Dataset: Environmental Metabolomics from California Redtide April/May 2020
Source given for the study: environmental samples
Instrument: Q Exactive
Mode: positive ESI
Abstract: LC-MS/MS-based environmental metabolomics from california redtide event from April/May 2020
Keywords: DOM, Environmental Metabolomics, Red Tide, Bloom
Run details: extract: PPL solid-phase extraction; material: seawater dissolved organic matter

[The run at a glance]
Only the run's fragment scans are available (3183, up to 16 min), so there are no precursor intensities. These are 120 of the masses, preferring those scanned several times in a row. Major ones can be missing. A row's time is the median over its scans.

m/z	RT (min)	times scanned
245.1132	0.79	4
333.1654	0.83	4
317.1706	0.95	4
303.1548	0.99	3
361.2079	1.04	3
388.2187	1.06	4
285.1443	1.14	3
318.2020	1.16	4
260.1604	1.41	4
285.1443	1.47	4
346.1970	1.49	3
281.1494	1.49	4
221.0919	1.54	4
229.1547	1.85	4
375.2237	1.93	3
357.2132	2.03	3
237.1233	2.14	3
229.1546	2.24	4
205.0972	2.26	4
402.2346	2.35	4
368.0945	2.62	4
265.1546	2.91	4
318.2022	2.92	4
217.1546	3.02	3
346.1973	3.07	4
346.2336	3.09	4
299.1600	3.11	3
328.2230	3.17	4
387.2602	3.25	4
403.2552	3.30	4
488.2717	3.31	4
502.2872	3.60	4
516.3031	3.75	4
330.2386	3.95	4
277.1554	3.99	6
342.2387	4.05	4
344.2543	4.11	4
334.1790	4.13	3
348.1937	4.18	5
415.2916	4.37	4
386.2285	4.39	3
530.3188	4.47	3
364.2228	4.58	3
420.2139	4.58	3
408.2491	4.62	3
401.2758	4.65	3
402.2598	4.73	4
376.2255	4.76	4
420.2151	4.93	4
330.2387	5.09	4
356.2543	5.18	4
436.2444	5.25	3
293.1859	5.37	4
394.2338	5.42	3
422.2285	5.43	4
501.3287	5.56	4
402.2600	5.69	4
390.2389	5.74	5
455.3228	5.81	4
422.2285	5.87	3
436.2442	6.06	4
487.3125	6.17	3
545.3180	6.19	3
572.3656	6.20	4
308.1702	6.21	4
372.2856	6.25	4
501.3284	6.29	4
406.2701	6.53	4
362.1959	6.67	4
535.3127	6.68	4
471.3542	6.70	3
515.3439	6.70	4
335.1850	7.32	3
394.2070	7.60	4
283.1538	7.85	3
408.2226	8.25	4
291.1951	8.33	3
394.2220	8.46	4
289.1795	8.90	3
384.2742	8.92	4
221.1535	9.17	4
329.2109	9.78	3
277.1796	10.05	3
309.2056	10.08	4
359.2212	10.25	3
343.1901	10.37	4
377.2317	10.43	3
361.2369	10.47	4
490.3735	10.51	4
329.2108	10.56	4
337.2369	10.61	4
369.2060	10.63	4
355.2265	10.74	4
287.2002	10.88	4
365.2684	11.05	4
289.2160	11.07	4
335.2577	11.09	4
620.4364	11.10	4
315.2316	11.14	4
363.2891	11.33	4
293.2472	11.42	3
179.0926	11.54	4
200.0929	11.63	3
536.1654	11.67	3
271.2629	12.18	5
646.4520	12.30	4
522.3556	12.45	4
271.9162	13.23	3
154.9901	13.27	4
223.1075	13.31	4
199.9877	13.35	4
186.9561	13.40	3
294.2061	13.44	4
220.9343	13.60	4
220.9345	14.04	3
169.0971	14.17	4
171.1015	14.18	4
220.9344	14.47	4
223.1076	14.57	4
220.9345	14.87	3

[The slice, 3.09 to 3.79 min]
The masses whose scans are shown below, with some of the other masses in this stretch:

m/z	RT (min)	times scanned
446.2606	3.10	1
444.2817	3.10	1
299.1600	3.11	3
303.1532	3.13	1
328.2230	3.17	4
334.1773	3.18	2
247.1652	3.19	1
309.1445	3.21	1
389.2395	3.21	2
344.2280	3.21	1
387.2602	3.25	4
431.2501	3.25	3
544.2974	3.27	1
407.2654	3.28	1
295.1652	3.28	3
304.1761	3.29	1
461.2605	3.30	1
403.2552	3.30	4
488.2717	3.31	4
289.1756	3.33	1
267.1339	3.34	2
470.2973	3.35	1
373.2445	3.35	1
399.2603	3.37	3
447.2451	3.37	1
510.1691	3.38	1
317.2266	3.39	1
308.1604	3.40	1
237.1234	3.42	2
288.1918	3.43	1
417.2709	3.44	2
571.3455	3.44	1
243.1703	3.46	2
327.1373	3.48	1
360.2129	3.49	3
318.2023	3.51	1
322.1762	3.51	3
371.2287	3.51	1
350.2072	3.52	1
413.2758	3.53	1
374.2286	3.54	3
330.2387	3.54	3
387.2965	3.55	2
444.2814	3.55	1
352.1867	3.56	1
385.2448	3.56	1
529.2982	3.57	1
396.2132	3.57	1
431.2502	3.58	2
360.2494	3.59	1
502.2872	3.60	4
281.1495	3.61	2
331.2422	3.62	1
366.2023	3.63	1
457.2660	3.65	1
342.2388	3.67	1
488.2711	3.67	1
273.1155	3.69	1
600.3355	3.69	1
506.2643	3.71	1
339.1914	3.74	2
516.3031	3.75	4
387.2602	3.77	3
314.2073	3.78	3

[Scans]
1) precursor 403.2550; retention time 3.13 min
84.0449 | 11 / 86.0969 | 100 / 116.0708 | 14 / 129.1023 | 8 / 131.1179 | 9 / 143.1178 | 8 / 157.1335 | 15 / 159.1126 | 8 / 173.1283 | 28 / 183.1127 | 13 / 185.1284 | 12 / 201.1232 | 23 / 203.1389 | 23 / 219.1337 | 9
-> Best ion formula, uncertain: C18H35N4O6+. (p = 0.60).
Annotated peaks:
219.1337: C9H19N2O4+
203.1389: C9H19N2O3+
201.1232: C9H17N2O3+
185.1284: C9H17N2O2+
183.1127: C9H15N2O2+
173.1283: C8H17N2O2+
159.1126: C7H15N2O2+
157.1335: C8H17N2O+
143.1178: C7H15N2O+
131.1179: C6H15N2O+
129.1023: C6H13N2O+
116.0708: C5H10NO2+
86.0969: C5H12N+
84.0449: C4H6NO+

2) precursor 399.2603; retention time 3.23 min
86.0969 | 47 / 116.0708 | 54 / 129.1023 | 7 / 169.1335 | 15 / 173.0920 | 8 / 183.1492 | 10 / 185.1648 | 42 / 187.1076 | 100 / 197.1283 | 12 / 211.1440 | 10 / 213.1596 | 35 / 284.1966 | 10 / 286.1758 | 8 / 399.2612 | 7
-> [M+H]+ of C19H34N4O5; a weak lead is CCC(C)C(N)C(=O)NC(C)C(=O)NC(C(=O)N1CCCC1C(=O)O)C(C)C or something close to it. (p = 0.51). Class: Polypeptides.
Annotated peaks:
399.2612: C19H35N4O5+ precursor
286.1758: C13H24N3O4+
284.1966: C14H26N3O3+
213.1596: C11H21N2O2+
211.1440: C11H19N2O2+
197.1283: C10H17N2O2+
187.1076: C8H15N2O3+
185.1648: C10H21N2O+
183.1492: C10H19N2O+
173.0920: C7H13N2O3+
169.1335: C9H17N2O+
129.1023: C6H13N2O+
116.0708: C5H10NO2+
86.0969: C5H12N+

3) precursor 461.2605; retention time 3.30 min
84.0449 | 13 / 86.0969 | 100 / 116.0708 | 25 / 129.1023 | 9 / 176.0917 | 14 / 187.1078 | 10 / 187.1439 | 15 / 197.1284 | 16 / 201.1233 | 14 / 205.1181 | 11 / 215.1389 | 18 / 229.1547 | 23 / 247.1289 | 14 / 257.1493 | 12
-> Best ion formula, uncertain: C20H37N4O8+. (p = 0.61).
Annotated peaks:
257.1493: C12H21N2O4+
247.1289: C10H19N2O5+
229.1547: C11H21N2O3+
215.1389: C10H19N2O3+
205.1181: C8H17N2O4+
201.1233: C9H17N2O3+
197.1284: C10H17N2O2+
187.1439: C9H19N2O2+
187.1078: C8H15N2O3+
176.0917: C7H14NO4+
129.1023: C6H13N2O+
116.0708: C5H10NO2+
86.0969: C5H12N+
84.0449: C4H6NO+

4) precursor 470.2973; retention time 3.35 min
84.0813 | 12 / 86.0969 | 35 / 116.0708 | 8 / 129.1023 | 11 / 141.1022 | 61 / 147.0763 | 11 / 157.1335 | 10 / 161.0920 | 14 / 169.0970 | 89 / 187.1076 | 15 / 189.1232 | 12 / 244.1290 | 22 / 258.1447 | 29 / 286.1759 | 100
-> Likely formula C22H39N5O6 ([M+H]+, ion C22H40N5O6+). (p = 0.78).
Annotated peaks:
286.1759: C13H24N3O4+
258.1447: C11H20N3O4+
244.1290: C10H18N3O4+
189.1232: C8H17N2O3+
187.1076: C8H15N2O3+
169.0970: C8H13N2O2+
161.0920: C6H13N2O3+
157.1335: C8H17N2O+
147.0763: C5H11N2O3+
141.1022: C7H13N2O+
129.1023: C6H13N2O+
116.0708: C5H10NO2+
86.0969: C5H12N+
84.0813: C5H10N+

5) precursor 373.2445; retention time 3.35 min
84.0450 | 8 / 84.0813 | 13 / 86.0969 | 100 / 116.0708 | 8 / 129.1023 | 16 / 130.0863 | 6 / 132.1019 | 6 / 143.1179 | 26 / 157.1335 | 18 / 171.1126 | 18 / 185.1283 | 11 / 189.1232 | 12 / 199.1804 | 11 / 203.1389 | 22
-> Likely formula C17H32N4O5 ([M+H]+, ion C17H33N4O5+). (p = 0.93).
Annotated peaks:
203.1389: C9H19N2O3+
199.1804: C11H23N2O+
189.1232: C8H17N2O3+
185.1283: C9H17N2O2+
171.1126: C8H15N2O2+
157.1335: C8H17N2O+
143.1179: C7H15N2O+
132.1019: C6H14NO2+
130.0863: C6H12NO2+
129.1023: C6H13N2O+
116.0708: C5H10NO2+
86.0969: C5H12N+
84.0813: C5H10N+
84.0450: C4H6NO+

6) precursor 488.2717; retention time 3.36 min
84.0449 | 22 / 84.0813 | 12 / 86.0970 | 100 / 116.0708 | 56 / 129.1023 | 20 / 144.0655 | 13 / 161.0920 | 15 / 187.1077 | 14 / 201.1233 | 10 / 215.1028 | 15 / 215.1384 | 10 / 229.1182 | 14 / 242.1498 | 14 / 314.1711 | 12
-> The ion is C21H38N5O8+. Another ion of the same compound would help confirm this. (p = 0.91).
Annotated peaks:
314.1711: C14H24N3O5+
242.1498: C11H20N3O3+
229.1182: C10H17N2O4+
215.1384: C10H19N2O3+
215.1028: C9H15N2O4+
201.1233: C9H17N2O3+
187.1077: C8H15N2O3+
161.0920: C6H13N2O3+
144.0655: C6H10NO3+
129.1023: C6H13N2O+
116.0708: C5H10NO2+
86.0970: C5H12N+
84.0813: C5H10N+
84.0449: C4H6NO+

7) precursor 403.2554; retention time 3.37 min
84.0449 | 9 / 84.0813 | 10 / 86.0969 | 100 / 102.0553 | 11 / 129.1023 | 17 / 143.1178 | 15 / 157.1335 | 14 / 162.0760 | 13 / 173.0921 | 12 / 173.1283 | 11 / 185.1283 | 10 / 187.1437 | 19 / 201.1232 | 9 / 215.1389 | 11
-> Likely formula C18H34N4O6 ([M+H]+, ion C18H35N4O6+). (p = 0.93). Class: Polypeptides.
Annotated peaks:
215.1389: C10H19N2O3+
201.1232: C9H17N2O3+
187.1437: C9H19N2O2+
185.1283: C9H17N2O2+
173.1283: C8H17N2O2+
173.0921: C7H13N2O3+
162.0760: C6H12NO4+
157.1335: C8H17N2O+
143.1178: C7H15N2O+
129.1023: C6H13N2O+
102.0553: C4H8NO2+
86.0969: C5H12N+
84.0813: C5H10N+
84.0449: C4H6NO+

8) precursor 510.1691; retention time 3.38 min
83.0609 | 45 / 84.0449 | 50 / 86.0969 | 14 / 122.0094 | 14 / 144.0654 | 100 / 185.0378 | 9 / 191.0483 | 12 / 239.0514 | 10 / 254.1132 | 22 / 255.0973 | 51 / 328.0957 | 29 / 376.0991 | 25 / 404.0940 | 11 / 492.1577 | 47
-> Fragments with one fitting formula: 144.0654 C6H10NO3+, 86.0969 C5H12N+, 84.0449 C4H6NO+, 83.0609 C4H7N2+. Possible markers: 84.0449 (glutamate or glutamine fragment). Ranked ion formulas (unconfirmed): C18H32N5O8S2+, score 0.13.

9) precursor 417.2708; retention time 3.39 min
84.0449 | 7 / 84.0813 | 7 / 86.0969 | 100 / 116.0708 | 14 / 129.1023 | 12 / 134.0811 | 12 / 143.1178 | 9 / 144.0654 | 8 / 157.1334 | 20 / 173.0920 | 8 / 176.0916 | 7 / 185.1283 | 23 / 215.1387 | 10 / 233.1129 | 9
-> Best ion formula, uncertain: C19H37N4O6+. Another ion of the same compound would help confirm this. (p = 0.62).
Annotated peaks:
233.1129: C9H17N2O5+
215.1387: C10H19N2O3+
185.1283: C9H17N2O2+
176.0916: C7H14NO4+
173.0920: C7H13N2O3+
157.1334: C8H17N2O+
144.0654: C6H10NO3+
143.1178: C7H15N2O+
134.0811: C5H12NO3+
129.1023: C6H13N2O+
116.0708: C5H10NO2+
86.0969: C5H12N+
84.0813: C5H10N+
84.0449: C4H6NO+

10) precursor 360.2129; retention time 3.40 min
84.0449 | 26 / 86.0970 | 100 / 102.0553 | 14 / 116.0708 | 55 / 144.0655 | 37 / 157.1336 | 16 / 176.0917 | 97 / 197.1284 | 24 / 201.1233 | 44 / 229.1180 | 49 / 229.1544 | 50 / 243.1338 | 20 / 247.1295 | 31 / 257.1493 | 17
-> Likely formula C16H29N3O6 ([M+H]+, ion C16H30N3O6+). (p = 0.93).
Annotated peaks:
257.1493: C12H21N2O4+
247.1295: C10H19N2O5+
243.1338: C11H19N2O4+
229.1544: C11H21N2O3+
229.1180: C10H17N2O4+
201.1233: C9H17N2O3+
197.1284: C10H17N2O2+
176.0917: C7H14NO4+
157.1336: C8H17N2O+
144.0655: C6H10NO3+
116.0708: C5H10NO2+
102.0553: C4H8NO2+
86.0970: C5H12N+
84.0449: C4H6NO+

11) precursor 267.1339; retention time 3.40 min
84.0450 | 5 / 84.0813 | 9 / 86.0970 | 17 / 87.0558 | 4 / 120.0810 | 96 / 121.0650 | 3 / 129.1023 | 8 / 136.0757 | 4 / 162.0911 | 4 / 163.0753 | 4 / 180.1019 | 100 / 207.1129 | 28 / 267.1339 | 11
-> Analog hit: 3-hydroxypentanoyl phenylalanine | CCC(O)CC(=O)NC(Cc1ccccc1)C(=O)O | [M+H]+ | delta +0.9952 | +N -CH. Likely C13H18N2O4, observed as [M+H]+. The formula is firmer than the structure.
Annotated peaks:
267.1339: C13H19N2O4+ precursor
207.1129: C11H15N2O2+
180.1019: C10H14NO2+
163.0753: C10H11O2+
121.0650: C8H9O+
120.0810: C8H10N+

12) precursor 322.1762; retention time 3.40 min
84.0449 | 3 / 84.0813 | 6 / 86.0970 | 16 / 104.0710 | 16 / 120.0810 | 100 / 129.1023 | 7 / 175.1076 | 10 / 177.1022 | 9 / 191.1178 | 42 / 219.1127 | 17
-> Likely formula C16H23N3O4 ([M+H]+, ion C16H24N3O4+). (p = 0.99).
Annotated peaks:
219.1127: C12H15N2O2+
191.1178: C11H15N2O+
177.1022: C10H13N2O+
175.1076: C7H15N2O3+
129.1023: C6H13N2O+
120.0810: C8H10N+
104.0710: C4H10NO2+
86.0970: C5H12N+
84.0813: C5H10N+

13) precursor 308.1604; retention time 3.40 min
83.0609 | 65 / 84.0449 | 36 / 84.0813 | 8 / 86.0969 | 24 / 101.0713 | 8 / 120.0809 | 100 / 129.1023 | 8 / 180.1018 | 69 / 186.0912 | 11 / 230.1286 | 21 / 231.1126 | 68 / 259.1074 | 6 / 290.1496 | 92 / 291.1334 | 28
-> Likely formula C15H21N3O4 ([M+H]+, ion C15H22N3O4+). (p = 0.99). Class: Carboxylic acids and derivatives.
Possible structures for C15H21N3O4 [M+H]+ (probability):
COC(=O)C(Cc1ccccc1)NC(=O)C(N)CCC(N)=O (in silico) (0.21)
something else (0.79)
Annotated peaks:
291.1334: C15H19N2O4+
290.1496: C15H20N3O3+
259.1074: C14H15N2O3+
231.1126: C13H15N2O2+
230.1286: C13H16N3O+
186.0912: C12H12NO+
180.1018: C10H14NO2+
129.1023: C6H13N2O+
120.0809: C8H10N+
101.0713: C4H9N2O+
86.0969: C5H12N+
84.0813: C5H10N+
84.0449: C4H6NO+
83.0609: C4H7N2+

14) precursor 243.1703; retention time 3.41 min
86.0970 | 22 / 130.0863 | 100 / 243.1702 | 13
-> Likely formula C12H22N2O3 ([M+H]+, ion C12H23N2O3+). (p = 0.94). Class: Carboxylic acids and derivatives.
Annotated peaks:
243.1702: C12H23N2O3+ precursor
130.0863: C6H12NO2+
86.0970: C5H12N+

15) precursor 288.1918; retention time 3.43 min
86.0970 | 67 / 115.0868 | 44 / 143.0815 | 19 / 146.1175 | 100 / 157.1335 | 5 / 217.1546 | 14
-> Likely formula C13H25N3O4 ([M+H]+, ion C13H26N3O4+). (p = 1.00). Class: Polypeptides.
Possible structures for C13H25N3O4 [M+H]+ (probability):
COC(=O)C(CC(C)C)NC(=O)C(C)NC(=O)C(C)N (in silico) (0.12)
CCC(C)C(NC(=O)C(C)NC(=O)C(C)N)C(=O)OC (in silico) (0.04)
something else (0.84)
Annotated peaks:
217.1546: C10H21N2O3+
157.1335: C8H17N2O+
146.1175: C7H16NO2+
143.0815: C6H11N2O2+
115.0868: C5H11N2O+
86.0970: C5H12N+

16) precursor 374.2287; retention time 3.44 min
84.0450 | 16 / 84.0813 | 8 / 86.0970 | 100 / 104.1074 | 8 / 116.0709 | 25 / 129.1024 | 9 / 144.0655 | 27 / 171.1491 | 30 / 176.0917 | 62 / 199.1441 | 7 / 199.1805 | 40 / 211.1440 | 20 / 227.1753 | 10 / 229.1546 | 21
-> Likely formula C17H31N3O6 ([M+H]+, ion C17H32N3O6+). (p = 0.99).
Annotated peaks:
229.1546: C11H21N2O3+
227.1753: C12H23N2O2+
211.1440: C11H19N2O2+
199.1805: C11H23N2O+
199.1441: C10H19N2O2+
176.0917: C7H14NO4+
171.1491: C9H19N2O+
144.0655: C6H10NO3+
129.1024: C6H13N2O+
116.0709: C5H10NO2+
104.1074: C5H14NO+
86.0970: C5H12N+
84.0813: C5H10N+
84.0450: C4H6NO+

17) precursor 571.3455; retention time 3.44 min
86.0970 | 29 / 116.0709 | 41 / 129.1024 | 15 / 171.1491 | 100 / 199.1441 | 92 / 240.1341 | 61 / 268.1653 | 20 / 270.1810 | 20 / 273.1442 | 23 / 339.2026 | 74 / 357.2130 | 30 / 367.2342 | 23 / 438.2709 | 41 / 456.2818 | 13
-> Likely formula C26H46N6O8 ([M+H]+, ion C26H47N6O8+). (p = 0.82).
Annotated peaks:
456.2818: C21H38N5O6+
438.2709: C21H36N5O5+
367.2342: C18H31N4O4+
357.2130: C16H29N4O5+
273.1442: C12H21N2O5+
270.1810: C13H24N3O3+
268.1653: C13H22N3O3+
240.1341: C11H18N3O3+
199.1441: C10H19N2O2+
171.1491: C9H19N2O+
129.1024: C6H13N2O+
116.0709: C5H10NO2+
86.0970: C5H12N+

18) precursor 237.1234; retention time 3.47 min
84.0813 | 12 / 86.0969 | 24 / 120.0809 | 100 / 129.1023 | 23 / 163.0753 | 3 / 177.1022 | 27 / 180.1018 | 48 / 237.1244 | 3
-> Likely methyl (2S)-2-[(2-aminoacetyl)amino]-3-phenylpropanoate, COC(=O)C(Cc1ccccc1)NC(=O)CN or a close isomer (C12H16N2O3, [M+H]+). (p = 0.74). Class: Carboxylic acids and derivatives.
Annotated peaks:
237.1244: C12H17N2O3+ precursor
180.1018: C10H14NO2+
177.1022: C10H13N2O+
129.1023: C6H13N2O+
120.0809: C8H10N+
86.0969: C5H12N+
84.0813: C5H10N+

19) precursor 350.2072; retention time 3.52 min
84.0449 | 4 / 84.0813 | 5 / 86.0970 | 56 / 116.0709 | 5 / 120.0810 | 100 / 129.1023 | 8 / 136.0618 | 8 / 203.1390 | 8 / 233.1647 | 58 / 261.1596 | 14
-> [M+H]+ of C18H27N3O4; a weak lead is Phe-Ile-Ala, CCC(C)C(NC(=O)C(N)Cc1ccccc1)C(=O)NC(C)C(=O)O or something close to it. (p = 0.52). Class: Polypeptides.
Possible structures for C18H27N3O4 [M+H]+ (probability):
Phe-Ile-Ala, CCC(C)C(NC(=O)C(N)Cc1ccccc1)C(=O)NC(C)C(=O)O (0.06)
Leu-Phe-Ala, CC(C)CC(N)C(=O)NC(Cc1ccccc1)C(=O)NC(C)C(=O)O (0.06)
Ile-Phe-Ala, CCC(C)C(N)C(=O)NC(Cc1ccccc1)C(=O)NC(C)C(=O)O (0.04)
Phe-Ala-Ile, CCC(C)C(NC(=O)C(C)NC(=O)C(N)Cc1ccccc1)C(=O)O (0.03)
something else (0.81)
Annotated peaks:
261.1596: C15H21N2O2+
233.1647: C14H21N2O+
203.1390: C9H19N2O3+
129.1023: C6H13N2O+
120.0810: C8H10N+
116.0709: C5H10NO2+
86.0970: C5H12N+
84.0813: C5H10N+

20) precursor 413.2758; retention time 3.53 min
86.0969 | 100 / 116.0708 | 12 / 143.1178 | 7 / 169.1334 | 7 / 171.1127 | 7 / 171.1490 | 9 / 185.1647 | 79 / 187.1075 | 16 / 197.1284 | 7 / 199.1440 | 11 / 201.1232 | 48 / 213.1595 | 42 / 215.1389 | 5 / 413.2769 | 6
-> Likely formula C20H36N4O5 ([M+H]+, ion C20H37N4O5+). (p = 0.82).
Annotated peaks:
413.2769: C20H37N4O5+ precursor
215.1389: C10H19N2O3+
213.1595: C11H21N2O2+
201.1232: C9H17N2O3+
199.1440: C10H19N2O2+
197.1284: C10H17N2O2+
187.1075: C8H15N2O3+
185.1647: C10H21N2O+
171.1490: C9H19N2O+
171.1127: C8H15N2O2+
169.1334: C9H17N2O+
143.1178: C7H15N2O+
116.0708: C5H10NO2+
86.0969: C5H12N+

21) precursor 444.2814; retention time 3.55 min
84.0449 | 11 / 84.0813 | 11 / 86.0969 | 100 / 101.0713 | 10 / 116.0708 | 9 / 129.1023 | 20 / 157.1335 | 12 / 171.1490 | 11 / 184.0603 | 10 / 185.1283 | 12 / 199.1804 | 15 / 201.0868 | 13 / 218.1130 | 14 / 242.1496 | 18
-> Best ion formula, uncertain: C20H38N5O6+. (p = 0.61).
Annotated peaks:
242.1496: C11H20N3O3+
218.1130: C8H16N3O4+
201.0868: C8H13N2O4+
199.1804: C11H23N2O+
185.1283: C9H17N2O2+
184.0603: C8H10NO4+
171.1490: C9H19N2O+
157.1335: C8H17N2O+
129.1023: C6H13N2O+
116.0708: C5H10NO2+
101.0713: C4H9N2O+
86.0969: C5H12N+
84.0813: C5H10N+
84.0449: C4H6NO+

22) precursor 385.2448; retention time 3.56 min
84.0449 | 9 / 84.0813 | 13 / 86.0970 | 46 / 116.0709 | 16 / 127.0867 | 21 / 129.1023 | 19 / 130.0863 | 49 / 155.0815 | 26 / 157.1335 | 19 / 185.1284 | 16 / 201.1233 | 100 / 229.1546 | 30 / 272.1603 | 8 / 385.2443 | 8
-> Best ion formula, uncertain: C18H33N4O5+. Another ion of the same compound would help confirm this. (p = 0.78).
Annotated peaks:
385.2443: C18H33N4O5+ precursor
272.1603: C12H22N3O4+
229.1546: C11H21N2O3+
201.1233: C9H17N2O3+
185.1284: C9H17N2O2+
157.1335: C8H17N2O+
155.0815: C7H11N2O2+
130.0863: C6H12NO2+
129.1023: C6H13N2O+
127.0867: C6H11N2O+
116.0709: C5H10NO2+
86.0970: C5H12N+
84.0813: C5H10N+
84.0449: C4H6NO+

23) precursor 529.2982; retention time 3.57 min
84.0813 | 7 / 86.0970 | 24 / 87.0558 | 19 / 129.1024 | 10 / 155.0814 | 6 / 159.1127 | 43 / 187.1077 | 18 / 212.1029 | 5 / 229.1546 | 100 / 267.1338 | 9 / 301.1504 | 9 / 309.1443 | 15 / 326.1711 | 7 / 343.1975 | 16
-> Best ion formula, uncertain: C23H41N6O8+. Another ion of the same compound would help confirm this. (p = 0.64).
Annotated peaks:
343.1975: C15H27N4O5+
326.1711: C15H24N3O5+
309.1443: C15H21N2O5+
301.1504: C12H21N4O5+
267.1338: C13H19N2O4+
229.1546: C11H21N2O3+
212.1029: C9H14N3O3+
187.1077: C8H15N2O3+
159.1127: C7H15N2O2+
155.0814: C7H11N2O2+
129.1024: C6H13N2O+
87.0558: C3H7N2O+
86.0970: C5H12N+
84.0813: C5H10N+

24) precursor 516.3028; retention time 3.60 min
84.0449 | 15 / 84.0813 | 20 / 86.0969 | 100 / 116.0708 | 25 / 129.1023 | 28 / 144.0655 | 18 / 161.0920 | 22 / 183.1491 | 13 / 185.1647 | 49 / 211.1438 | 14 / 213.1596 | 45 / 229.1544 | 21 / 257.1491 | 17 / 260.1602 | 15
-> Likely formula C23H41N5O8 ([M+H]+, ion C23H42N5O8+). This scan alone may not settle the call. (p = 0.87).
Annotated peaks:
260.1602: C11H22N3O4+
257.1491: C12H21N2O4+
229.1544: C11H21N2O3+
213.1596: C11H21N2O2+
211.1438: C11H19N2O2+
185.1647: C10H21N2O+
183.1491: C10H19N2O+
161.0920: C6H13N2O3+
144.0655: C6H10NO3+
129.1023: C6H13N2O+
116.0708: C5H10NO2+
86.0969: C5H12N+
84.0813: C5H10N+
84.0449: C4H6NO+

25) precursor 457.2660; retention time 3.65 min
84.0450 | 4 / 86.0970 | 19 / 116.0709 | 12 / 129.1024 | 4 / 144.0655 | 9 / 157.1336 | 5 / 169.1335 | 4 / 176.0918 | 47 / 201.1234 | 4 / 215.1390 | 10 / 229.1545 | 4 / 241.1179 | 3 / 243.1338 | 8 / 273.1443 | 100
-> Fragments with one fitting formula: 144.0655 C6H10NO3+, 116.0709 C5H10NO2+, 86.0970 C5H12N+. Possible markers: 86.0970 (leucine or isoleucine immonium).

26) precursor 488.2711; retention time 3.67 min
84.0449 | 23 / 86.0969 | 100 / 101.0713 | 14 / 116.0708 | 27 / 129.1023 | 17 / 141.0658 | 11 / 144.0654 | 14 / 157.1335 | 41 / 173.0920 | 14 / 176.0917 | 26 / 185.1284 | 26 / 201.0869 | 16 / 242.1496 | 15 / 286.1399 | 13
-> Likely formula C21H37N5O8 ([M+H]+, ion C21H38N5O8+). This scan alone may not settle the call. (p = 0.76).
Annotated peaks:
286.1399: C12H20N3O5+
242.1496: C11H20N3O3+
201.0869: C8H13N2O4+
185.1284: C9H17N2O2+
176.0917: C7H14NO4+
173.0920: C7H13N2O3+
157.1335: C8H17N2O+
144.0654: C6H10NO3+
141.0658: C6H9N2O2+
129.1023: C6H13N2O+
116.0708: C5H10NO2+
101.0713: C4H9N2O+
86.0969: C5H12N+
84.0449: C4H6NO+

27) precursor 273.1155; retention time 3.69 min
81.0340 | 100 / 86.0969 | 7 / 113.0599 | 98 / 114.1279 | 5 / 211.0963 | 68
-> Best ion formula, uncertain: C13H21O4S+. Another ion of the same compound would help confirm this. (p = 0.63).
Annotated peaks:
211.0963: C11H15O4+
113.0599: C6H9O2+
81.0340: C5H5O+

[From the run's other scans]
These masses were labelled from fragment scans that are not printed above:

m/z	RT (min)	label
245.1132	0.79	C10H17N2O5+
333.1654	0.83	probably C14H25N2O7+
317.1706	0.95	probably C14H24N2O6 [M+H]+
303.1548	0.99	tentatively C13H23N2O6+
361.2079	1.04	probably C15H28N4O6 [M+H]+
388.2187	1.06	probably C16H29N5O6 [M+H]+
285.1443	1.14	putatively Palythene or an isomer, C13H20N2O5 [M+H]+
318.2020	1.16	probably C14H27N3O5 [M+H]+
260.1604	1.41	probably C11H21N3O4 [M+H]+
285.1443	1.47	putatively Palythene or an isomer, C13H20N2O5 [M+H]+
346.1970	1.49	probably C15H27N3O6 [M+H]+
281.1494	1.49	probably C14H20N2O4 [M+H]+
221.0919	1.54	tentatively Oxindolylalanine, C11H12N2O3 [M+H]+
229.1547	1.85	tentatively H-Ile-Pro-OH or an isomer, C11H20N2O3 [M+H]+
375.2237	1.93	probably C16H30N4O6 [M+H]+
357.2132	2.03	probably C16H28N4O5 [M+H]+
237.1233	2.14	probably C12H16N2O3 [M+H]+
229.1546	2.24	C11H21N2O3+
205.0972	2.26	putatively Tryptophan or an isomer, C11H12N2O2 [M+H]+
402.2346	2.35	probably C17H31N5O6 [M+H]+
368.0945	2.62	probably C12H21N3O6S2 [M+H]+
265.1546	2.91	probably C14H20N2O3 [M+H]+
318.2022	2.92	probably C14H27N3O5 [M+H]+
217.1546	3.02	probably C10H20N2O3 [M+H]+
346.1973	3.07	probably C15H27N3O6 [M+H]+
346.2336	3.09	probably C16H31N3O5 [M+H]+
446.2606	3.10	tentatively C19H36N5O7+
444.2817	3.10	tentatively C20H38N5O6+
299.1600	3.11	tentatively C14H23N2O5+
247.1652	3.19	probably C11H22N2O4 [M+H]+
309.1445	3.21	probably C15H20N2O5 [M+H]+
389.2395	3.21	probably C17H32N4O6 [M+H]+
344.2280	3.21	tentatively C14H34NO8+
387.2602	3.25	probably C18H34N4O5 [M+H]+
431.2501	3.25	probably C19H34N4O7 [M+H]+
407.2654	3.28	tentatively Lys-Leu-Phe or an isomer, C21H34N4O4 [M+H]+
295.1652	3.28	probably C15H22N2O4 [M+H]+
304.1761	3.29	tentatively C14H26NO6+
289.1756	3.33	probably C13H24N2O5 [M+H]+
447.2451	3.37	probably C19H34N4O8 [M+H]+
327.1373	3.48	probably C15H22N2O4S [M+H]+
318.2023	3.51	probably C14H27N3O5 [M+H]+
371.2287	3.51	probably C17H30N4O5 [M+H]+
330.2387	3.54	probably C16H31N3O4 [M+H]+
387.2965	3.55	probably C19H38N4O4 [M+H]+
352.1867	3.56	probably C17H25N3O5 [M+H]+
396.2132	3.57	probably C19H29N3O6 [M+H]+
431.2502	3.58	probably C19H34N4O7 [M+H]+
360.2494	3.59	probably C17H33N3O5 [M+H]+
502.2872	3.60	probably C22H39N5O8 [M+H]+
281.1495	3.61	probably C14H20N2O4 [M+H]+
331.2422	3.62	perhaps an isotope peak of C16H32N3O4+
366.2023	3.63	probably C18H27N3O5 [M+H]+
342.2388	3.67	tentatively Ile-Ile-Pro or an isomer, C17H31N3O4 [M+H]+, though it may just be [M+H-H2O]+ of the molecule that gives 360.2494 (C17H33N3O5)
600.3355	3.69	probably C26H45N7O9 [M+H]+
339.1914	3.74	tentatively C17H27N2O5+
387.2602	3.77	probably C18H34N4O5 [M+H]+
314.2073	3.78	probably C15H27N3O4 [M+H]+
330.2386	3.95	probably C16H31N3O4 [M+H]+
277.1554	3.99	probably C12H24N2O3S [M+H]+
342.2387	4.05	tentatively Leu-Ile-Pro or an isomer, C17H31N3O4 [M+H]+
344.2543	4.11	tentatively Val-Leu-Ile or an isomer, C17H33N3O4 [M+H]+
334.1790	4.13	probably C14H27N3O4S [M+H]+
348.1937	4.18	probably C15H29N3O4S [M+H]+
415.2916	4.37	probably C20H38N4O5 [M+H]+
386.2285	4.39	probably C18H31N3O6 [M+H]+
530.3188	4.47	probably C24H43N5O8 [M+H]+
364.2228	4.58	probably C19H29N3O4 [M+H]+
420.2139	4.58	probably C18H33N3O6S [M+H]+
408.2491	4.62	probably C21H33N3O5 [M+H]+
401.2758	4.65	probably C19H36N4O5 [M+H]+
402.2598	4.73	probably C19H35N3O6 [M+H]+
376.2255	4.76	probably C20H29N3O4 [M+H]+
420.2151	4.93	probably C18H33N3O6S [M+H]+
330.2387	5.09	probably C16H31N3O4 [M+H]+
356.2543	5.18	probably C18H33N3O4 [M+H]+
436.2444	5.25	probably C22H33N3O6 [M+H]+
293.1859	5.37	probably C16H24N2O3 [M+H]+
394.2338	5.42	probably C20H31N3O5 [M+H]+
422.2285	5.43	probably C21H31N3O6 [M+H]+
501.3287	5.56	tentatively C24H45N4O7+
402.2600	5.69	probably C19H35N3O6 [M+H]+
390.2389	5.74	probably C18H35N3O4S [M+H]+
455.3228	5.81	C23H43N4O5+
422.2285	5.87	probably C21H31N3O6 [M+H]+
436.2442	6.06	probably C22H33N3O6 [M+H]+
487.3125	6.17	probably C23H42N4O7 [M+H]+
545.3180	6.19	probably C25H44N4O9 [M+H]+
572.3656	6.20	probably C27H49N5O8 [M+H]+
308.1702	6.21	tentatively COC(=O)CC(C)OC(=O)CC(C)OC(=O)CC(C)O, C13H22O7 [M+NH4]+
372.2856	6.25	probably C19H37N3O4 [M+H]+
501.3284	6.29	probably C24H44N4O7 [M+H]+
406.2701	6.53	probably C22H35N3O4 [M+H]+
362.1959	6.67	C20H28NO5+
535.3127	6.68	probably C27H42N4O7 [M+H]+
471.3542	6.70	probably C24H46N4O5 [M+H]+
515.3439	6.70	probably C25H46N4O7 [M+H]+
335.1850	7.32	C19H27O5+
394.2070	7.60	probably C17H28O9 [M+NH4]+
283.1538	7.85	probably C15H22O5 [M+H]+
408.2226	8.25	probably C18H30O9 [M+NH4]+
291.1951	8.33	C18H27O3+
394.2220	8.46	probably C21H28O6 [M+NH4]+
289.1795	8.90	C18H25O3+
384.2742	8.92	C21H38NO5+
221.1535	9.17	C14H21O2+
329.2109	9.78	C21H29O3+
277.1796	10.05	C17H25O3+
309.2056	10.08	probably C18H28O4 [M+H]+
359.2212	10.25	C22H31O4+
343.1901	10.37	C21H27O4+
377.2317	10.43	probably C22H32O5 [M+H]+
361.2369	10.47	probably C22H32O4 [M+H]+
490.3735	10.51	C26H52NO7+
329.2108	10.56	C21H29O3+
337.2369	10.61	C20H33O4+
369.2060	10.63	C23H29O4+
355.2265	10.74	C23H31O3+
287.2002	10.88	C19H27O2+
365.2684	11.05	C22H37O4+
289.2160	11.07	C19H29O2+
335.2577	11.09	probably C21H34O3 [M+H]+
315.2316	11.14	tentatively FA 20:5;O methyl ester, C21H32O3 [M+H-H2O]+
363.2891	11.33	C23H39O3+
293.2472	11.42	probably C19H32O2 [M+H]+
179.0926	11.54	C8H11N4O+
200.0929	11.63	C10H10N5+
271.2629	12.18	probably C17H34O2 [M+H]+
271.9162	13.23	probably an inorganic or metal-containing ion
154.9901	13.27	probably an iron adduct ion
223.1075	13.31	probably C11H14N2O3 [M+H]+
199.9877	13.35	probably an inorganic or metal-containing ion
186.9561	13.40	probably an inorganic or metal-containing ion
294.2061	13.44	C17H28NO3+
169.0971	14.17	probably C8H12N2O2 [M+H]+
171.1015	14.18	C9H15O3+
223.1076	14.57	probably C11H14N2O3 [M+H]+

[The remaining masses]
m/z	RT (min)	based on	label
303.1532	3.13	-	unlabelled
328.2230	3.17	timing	probably [M+H-H2O]+ of the molecule that gives 346.2336 (C16H31N3O5)
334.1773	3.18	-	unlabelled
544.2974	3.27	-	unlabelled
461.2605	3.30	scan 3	tentatively C20H37N4O8+
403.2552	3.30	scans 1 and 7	probably C18H34N4O6 [M+H]+
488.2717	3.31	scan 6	probably C21H38N5O8+
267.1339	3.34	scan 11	probably C13H18N2O4 [M+H]+
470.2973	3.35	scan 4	probably C22H39N5O6 [M+H]+
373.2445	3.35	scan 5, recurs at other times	probably C17H32N4O5 [M+H]+ (perhaps background, or a peak's tail)
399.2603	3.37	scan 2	tentatively CCC(C)C(N)C(=O)NC(C)C(=O)NC(C(=O)N1CCCC1C(=O)O)C(C)C or an isomer, C19H34N4O5 [M+H]+
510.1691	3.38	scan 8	unlabelled
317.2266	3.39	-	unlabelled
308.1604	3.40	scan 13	probably C15H21N3O4 [M+H]+
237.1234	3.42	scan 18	likely methyl (2S)-2-[(2-aminoacetyl)amino]-3-phenylpropanoate or an isomer, C12H16N2O3 [M+H]+
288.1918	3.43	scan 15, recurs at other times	probably C13H25N3O4 [M+H]+ (perhaps background, or a peak's tail)
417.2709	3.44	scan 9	tentatively C19H37N4O6+
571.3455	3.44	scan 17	probably C26H46N6O8 [M+H]+
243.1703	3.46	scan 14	probably C12H22N2O3 [M+H]+
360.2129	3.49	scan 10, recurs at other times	probably C16H29N3O6 [M+H]+ (perhaps background, or a peak's tail)
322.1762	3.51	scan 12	probably C16H23N3O4 [M+H]+
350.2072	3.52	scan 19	tentatively Phe-Ile-Ala or an isomer, C18H27N3O4 [M+H]+
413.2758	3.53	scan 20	probably C20H36N4O5 [M+H]+
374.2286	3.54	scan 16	probably C17H31N3O6 [M+H]+
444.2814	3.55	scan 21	tentatively C20H38N5O6+
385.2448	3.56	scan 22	tentatively C18H33N4O5+
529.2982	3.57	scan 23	tentatively C23H41N6O8+
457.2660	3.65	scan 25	unlabelled
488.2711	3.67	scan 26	probably C21H37N5O8 [M+H]+
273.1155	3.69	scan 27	tentatively C13H21O4S+
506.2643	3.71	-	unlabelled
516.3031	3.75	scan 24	probably C23H41N5O8 [M+H]+
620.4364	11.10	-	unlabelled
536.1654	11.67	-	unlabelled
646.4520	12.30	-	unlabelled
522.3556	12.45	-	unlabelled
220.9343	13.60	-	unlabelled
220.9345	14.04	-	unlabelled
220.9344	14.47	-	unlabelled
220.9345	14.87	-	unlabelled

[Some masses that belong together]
- At 3.09 min, 2 masses probably come from one molecule, C16H31N3O5: 346.2336 [M+H]+ and 328.2230 [M+H-H2O]+.